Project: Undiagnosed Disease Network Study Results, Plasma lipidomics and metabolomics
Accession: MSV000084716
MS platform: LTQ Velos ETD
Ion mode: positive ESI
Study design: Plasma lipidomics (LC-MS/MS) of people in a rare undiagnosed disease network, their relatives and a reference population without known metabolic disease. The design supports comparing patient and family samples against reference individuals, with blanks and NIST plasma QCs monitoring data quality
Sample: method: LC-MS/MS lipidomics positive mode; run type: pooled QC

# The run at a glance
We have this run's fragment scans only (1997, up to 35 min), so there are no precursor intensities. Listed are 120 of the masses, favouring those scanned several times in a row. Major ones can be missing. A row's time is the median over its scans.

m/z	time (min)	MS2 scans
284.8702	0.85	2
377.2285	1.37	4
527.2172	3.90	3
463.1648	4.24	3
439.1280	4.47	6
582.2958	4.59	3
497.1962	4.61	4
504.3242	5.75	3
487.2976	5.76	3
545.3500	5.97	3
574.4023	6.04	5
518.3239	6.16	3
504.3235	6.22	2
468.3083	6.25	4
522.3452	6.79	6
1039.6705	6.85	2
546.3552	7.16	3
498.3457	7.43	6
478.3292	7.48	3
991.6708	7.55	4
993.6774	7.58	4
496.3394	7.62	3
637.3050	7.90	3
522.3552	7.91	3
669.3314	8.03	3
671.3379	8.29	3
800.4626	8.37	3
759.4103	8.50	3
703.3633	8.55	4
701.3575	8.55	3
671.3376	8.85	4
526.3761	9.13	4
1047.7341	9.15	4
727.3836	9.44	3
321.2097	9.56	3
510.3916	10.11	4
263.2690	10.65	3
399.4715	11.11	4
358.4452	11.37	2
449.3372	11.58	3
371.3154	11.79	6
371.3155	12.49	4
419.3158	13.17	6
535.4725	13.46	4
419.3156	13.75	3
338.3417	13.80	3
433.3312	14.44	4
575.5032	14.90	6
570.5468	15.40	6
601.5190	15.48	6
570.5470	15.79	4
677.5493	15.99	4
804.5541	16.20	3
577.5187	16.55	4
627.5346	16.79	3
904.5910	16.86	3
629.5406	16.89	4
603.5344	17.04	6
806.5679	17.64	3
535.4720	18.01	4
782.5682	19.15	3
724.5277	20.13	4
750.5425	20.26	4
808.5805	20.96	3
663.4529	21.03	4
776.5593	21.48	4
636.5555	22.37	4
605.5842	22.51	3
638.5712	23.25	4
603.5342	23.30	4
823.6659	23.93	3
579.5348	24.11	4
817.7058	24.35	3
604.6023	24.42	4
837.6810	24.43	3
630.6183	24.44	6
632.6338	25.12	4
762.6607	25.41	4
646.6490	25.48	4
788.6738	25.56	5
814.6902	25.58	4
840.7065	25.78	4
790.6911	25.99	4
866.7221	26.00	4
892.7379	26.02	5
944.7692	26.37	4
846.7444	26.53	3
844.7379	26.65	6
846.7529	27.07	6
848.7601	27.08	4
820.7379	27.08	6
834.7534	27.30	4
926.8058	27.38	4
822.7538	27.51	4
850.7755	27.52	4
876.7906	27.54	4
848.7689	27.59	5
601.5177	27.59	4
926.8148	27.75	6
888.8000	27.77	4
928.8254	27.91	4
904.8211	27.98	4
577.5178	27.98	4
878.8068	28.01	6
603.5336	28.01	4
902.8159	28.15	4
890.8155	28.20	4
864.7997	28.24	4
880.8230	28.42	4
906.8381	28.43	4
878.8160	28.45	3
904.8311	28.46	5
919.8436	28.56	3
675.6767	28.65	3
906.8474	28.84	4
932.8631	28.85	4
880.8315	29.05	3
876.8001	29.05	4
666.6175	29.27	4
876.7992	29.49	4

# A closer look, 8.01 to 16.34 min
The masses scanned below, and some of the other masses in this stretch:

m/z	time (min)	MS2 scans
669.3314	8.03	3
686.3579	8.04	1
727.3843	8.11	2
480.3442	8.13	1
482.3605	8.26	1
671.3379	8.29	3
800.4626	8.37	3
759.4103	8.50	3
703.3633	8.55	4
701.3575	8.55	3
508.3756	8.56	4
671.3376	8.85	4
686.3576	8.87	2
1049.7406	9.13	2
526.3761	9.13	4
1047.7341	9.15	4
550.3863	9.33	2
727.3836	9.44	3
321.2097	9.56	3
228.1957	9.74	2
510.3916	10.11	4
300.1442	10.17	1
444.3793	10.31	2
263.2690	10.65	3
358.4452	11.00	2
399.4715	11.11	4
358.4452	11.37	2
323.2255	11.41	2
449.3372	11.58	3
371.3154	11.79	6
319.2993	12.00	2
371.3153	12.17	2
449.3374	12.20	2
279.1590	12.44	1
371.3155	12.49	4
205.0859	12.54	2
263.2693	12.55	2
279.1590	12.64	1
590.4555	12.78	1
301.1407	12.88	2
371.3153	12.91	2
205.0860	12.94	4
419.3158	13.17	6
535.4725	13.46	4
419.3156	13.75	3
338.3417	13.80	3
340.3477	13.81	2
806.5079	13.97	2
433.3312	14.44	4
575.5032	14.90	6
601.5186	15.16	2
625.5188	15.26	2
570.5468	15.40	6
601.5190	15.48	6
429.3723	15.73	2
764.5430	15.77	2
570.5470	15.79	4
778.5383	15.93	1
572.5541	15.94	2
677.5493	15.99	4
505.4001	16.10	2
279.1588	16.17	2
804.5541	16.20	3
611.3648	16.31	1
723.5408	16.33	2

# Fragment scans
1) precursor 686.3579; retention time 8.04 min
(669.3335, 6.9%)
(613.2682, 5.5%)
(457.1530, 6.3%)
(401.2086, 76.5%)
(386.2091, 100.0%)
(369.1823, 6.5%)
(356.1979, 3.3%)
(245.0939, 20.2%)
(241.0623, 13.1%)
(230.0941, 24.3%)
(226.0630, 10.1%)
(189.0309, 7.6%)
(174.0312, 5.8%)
No annotation.

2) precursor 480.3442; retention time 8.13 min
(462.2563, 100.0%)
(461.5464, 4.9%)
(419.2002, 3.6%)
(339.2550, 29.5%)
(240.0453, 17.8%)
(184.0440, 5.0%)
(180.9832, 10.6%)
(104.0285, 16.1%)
Ion formula C24H51NO6P+; adduct and structure open. This scan alone may not settle the call. Some main peaks are unassigned, so the spectrum may be mixed.

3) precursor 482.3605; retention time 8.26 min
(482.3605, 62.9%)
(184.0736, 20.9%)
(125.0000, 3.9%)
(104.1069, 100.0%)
Likely the lipid LPC O-16:0 (C24H52NO6P, [M+H]+). (p = 0.84).
Peak assignments: 104.1069 C5H14NO+ | 184.0736 C5H15NO4P+ | 482.3605 C24H53NO6P+ (precursor)

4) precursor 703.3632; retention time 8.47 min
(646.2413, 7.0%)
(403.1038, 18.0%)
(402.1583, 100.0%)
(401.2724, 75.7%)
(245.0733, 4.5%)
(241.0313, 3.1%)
Ion formula probably C35H59O10P2+. What was isolated is the M+2 isotope of that ion. (p = 0.66)

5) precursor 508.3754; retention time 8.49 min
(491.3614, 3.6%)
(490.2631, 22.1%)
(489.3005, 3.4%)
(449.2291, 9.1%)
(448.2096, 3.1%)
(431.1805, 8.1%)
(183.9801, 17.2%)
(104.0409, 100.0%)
Ion formula probably C26H55NO6P+. Some main peaks are unassigned, so the spectrum may be mixed.

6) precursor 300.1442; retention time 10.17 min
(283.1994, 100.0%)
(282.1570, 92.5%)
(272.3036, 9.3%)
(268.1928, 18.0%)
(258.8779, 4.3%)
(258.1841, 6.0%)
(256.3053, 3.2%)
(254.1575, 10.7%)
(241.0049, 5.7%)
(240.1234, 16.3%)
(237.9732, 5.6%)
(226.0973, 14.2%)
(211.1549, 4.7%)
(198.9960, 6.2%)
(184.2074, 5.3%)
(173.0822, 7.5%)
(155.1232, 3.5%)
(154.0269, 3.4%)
Mass differences fit C2H4O2 to 240.1234. Small ions: 173.0822 C9H9N4+.

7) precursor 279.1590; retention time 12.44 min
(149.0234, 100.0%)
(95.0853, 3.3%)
[M+H]+ of C16H22O4; a weak lead is Dibutyl phthalate, CCCCOC(=O)c1ccccc1C(=O)OCCCC or something close to it. (p = 0.52). Class: Benzene and substituted derivatives.
Peak assignments: 149.0234 C8H5O3+

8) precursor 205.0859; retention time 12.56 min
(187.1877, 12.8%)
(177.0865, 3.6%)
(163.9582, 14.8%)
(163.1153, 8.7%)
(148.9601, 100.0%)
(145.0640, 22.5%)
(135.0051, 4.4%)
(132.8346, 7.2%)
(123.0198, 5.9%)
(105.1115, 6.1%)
Ion formula C12H13O3+; adduct and structure open. This scan alone may not settle the call. Some main peaks are unassigned, so the spectrum may be mixed.

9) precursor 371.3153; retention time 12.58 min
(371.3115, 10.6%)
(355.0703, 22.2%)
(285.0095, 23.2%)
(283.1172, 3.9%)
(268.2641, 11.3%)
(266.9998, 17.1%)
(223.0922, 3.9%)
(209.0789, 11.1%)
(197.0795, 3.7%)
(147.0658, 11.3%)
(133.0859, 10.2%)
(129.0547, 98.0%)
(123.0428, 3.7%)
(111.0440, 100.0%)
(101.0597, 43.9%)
Likely Di(2-ethylhexyl) adipate, CCCCC(CC)COC(=O)CCCCC(=O)OCC(CC)CCCC (C22H42O4, [M+H]+). (p = 0.74). Class: Fatty Acyls.
Peak assignments: 101.0597 C5H9O2+ | 111.0440 C6H7O2+ | 129.0547 C6H9O3+ | 147.0658 C6H11O4+ | 371.3115 C22H43O4+ (precursor)
Structure candidates for C22H42O4 [M+H]+, most likely first: Di(2-ethylhexyl) adipate, CCCCC(CC)COC(=O)CCCCC(=O)OCC(CC)CCCC 0.74 | Dioctyl adipate, CCCCCCCCOC(=O)CCCCC(=O)OCCCCCCCC 0.07 | not listed 0.19

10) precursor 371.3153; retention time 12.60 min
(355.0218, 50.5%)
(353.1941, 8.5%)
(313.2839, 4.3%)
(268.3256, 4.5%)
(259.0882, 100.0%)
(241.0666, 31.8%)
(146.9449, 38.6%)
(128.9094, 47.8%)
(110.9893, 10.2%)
Ion formula C22H43O4+; adduct and structure open. This scan alone may not settle the call. Some main peaks are unassigned, so the spectrum may be mixed.

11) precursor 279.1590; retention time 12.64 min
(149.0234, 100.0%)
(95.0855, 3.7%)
[M+H]+ of C16H22O4; a weak lead is Dibutyl phthalate, CCCCOC(=O)c1ccccc1C(=O)OCCCC or something close to it. (p = 0.52).
Peak assignments: 149.0234 C8H5O3+

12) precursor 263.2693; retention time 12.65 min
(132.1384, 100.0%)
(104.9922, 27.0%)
Ion formula probably C14H35N2O2+. This scan alone may not settle the call. (p = 0.73).
Peak assignments: 132.1384 C7H18NO+

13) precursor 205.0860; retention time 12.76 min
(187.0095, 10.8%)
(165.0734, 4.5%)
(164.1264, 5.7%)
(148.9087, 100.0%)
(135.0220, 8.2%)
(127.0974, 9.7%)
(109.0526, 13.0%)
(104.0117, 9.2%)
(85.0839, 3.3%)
Ion formula probably C12H13O3+. This scan alone may not settle the call. Some main peaks are unassigned, so the spectrum may be mixed.

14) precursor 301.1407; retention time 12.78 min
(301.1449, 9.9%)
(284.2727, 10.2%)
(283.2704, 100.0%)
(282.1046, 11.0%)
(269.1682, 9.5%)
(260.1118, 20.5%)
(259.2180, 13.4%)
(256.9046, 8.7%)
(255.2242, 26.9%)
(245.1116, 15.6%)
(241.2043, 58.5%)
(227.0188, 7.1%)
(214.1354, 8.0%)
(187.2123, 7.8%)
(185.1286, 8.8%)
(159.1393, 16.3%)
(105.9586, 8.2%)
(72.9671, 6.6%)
Ion formula C16H22NaO4+; adduct and structure open. This ion alone may not settle the call. Some main peaks are unassigned, so the spectrum may be mixed.

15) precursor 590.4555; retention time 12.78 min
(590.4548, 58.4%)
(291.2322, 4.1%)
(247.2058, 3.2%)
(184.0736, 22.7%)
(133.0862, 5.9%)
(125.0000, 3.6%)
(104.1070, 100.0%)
Tentatively the lipid LPC O-24:2 (C32H64NO6P, [M+H]+). (p = 0.67).
Peak assignments: 104.1070 C5H14NO+ | 184.0736 C5H15NO4P+ | 291.2322 C19H31O2+ | 590.4548 C32H65NO6P+ (precursor)

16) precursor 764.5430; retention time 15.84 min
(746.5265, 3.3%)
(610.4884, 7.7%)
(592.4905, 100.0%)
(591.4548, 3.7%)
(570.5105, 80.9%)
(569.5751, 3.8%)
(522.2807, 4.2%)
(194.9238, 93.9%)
Ion formula probably C40H79NO10P+. This scan alone may not settle the call.

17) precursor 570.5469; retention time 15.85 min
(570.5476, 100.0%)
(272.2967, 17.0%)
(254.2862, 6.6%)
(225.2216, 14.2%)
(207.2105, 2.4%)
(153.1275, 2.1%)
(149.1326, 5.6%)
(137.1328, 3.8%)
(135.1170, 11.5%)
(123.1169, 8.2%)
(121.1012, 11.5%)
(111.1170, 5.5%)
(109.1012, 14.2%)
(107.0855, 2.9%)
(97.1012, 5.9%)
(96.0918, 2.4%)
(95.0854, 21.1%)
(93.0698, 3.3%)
Small ions: 153.1275 C10H17O+, 149.1326 C11H17+, 137.1328 C10H17+, 135.1170 C10H15+, 123.1169 C9H15+, 121.1012 C9H13+, 111.1170 C8H15+, 109.1012 C8H13+, 107.0855 C8H11+, 97.1012 C7H13+, 95.0854 C7H11+, 93.0698 C7H9+.

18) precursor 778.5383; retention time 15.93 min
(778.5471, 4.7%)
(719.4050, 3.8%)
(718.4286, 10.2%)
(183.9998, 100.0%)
Likely the lipid PC 36:6 (C44H76NO8P, [M+H]+). (p = 0.73).
Peak assignments: 183.9998 C3H7NO6P+ | 778.5471 C44H77NO8P+ (precursor)

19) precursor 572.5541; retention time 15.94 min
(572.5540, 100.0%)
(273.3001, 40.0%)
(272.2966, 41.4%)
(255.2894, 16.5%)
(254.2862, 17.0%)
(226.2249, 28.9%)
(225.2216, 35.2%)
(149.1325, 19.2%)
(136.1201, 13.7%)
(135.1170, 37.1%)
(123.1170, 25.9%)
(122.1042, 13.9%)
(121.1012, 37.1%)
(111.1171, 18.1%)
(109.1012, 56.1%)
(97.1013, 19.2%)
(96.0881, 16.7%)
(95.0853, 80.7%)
Small ions: 149.1325 C11H17+, 135.1170 C10H15+, 123.1170 C9H15+, 121.1012 C9H13+, 111.1171 C8H15+, 109.1012 C8H13+, 97.1013 C7H13+, 95.0853 C7H11+.

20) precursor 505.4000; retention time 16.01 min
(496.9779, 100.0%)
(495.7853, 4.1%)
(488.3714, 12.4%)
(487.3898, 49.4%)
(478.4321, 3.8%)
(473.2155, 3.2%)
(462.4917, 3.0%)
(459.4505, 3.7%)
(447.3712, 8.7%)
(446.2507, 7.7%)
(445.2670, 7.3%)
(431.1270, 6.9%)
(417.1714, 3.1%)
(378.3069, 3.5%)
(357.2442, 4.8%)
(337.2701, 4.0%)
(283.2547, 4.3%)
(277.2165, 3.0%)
Ion formula probably C30H53N2O4+. Some main peaks are unassigned, so the spectrum may be mixed.

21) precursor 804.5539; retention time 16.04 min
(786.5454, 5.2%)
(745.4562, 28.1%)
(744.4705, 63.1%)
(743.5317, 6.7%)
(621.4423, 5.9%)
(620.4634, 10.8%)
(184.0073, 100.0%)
Tentatively the lipid PC 38:7 (C46H78NO8P, [M+H]+). (p = 0.67).
Peak assignments: 620.4634 C33H67NO7P+ | 744.4705 C43H69O8P+• | 786.5454 C46H77NO7P+ (H2O lost)

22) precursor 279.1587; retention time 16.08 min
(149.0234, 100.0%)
Likely formula C16H22O4 ([M+H]+, ion C16H23O4+). This scan alone may not settle the call. (p = 0.72).
Peak assignments: 149.0234 C8H5O3+
Structure candidates for C16H22O4 [M+H]+, most likely first: Dibutyl phthalate, CCCCOC(=O)c1ccccc1C(=O)OCCCC 0.25 | Diisobutyl phthalate, CC(C)COC(=O)c1ccccc1C(=O)OCC(C)C 0.06 | Octyl hydrogen phthalate, CCCCCCCCOC(=O)c1ccccc1C(=O)O 0.05 | not listed 0.64

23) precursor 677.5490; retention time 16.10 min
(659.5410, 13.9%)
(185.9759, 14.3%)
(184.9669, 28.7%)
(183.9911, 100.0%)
Reads as inorganic or metal-containing ion. This scan alone may not settle the call. (p = 0.78)

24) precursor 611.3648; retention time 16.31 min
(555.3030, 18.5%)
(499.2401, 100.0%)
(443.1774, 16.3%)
Ion formula probably C40H52O3P+. (p = 0.66).
Peak assignments: 443.1774 C28H28O3P+ | 499.2401 C32H36O3P+ | 555.3030 C36H44O3P+ (C4H8 lost)
Structure candidates for C40H51O3P [M+H]+, most likely first: CC(C)(C)c1ccc(OP(Oc2ccc(-c3ccccc3)cc2)Oc2ccc(C(C)(C)C)cc2C(C)(C)C)c(C(C)(C)C)c1 (in silico) 0.10 | not listed 0.90

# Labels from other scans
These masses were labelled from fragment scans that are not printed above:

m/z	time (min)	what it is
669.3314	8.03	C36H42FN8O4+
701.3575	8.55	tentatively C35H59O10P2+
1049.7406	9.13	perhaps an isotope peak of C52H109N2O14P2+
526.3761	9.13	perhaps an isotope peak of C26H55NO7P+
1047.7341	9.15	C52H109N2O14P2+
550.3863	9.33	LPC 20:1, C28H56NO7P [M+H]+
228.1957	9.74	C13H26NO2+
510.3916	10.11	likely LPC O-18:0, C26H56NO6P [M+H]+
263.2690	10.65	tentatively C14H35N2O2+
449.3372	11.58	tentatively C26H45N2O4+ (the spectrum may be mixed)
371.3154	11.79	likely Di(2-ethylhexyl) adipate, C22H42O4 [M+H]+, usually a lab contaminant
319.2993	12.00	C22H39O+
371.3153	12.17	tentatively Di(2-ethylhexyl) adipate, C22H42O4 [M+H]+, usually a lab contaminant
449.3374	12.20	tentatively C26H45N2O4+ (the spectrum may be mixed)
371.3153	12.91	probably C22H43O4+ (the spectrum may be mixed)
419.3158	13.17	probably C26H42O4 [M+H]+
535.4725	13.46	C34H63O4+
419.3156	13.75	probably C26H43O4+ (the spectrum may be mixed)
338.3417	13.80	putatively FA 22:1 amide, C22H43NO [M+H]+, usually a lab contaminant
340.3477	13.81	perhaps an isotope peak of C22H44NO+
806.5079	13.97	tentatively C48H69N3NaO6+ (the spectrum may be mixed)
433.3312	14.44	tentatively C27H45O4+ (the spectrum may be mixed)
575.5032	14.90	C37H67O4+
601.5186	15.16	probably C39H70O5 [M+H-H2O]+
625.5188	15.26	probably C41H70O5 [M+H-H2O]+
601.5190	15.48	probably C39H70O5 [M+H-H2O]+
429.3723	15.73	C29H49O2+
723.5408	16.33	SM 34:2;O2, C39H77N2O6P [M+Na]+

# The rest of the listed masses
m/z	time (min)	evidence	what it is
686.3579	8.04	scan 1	unlabelled
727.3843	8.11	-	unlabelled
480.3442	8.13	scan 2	probably C24H51NO6P+ (the spectrum may be mixed)
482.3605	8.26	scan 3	likely LPC O-16:0, C24H52NO6P [M+H]+
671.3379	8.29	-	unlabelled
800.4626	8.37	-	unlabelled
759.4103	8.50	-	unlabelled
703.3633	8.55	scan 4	perhaps an isotope peak of C35H59O10P2+
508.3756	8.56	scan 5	tentatively C26H55NO6P+ (the spectrum may be mixed)
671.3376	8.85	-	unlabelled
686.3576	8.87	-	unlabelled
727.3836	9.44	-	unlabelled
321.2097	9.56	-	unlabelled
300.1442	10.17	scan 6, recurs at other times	unlabelled (perhaps background, or a peak's tail)
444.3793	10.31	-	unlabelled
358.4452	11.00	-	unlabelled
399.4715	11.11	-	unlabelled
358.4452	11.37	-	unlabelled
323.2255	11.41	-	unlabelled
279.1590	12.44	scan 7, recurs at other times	tentatively Dibutyl phthalate or an isomer, C16H22O4 [M+H]+, usually a lab contaminant (perhaps background, or a peak's tail)
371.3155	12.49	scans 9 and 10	likely Di(2-ethylhexyl) adipate, C22H42O4 [M+H]+, usually a lab contaminant
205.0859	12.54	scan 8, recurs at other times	probably C12H13O3+ (the spectrum may be mixed) (perhaps background, or a peak's tail)
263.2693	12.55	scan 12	tentatively C14H35N2O2+
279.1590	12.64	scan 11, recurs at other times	tentatively Dibutyl phthalate or an isomer, C16H22O4 [M+H]+, usually a lab contaminant (perhaps background, or a peak's tail)
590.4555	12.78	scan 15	tentatively LPC O-24:2, C32H64NO6P [M+H]+
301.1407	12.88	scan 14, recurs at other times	probably C16H22NaO4+ (the spectrum may be mixed) (perhaps background, or a peak's tail)
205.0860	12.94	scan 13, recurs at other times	tentatively C12H13O3+ (the spectrum may be mixed) (perhaps background, or a peak's tail)
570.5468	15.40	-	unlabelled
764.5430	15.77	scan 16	tentatively C40H79NO10P+
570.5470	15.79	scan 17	unlabelled
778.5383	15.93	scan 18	likely PC 36:6, C44H76NO8P [M+H]+
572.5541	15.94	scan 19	unlabelled
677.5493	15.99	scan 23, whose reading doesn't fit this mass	unlabelled
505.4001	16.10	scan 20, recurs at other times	tentatively C30H53N2O4+ (the spectrum may be mixed) (perhaps background, or a peak's tail)
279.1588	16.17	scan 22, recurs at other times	probably C16H22O4 [M+H]+ (perhaps background, or a peak's tail)
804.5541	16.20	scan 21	tentatively PC 38:7, C46H78NO8P [M+H]+
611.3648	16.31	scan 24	tentatively C40H52O3P+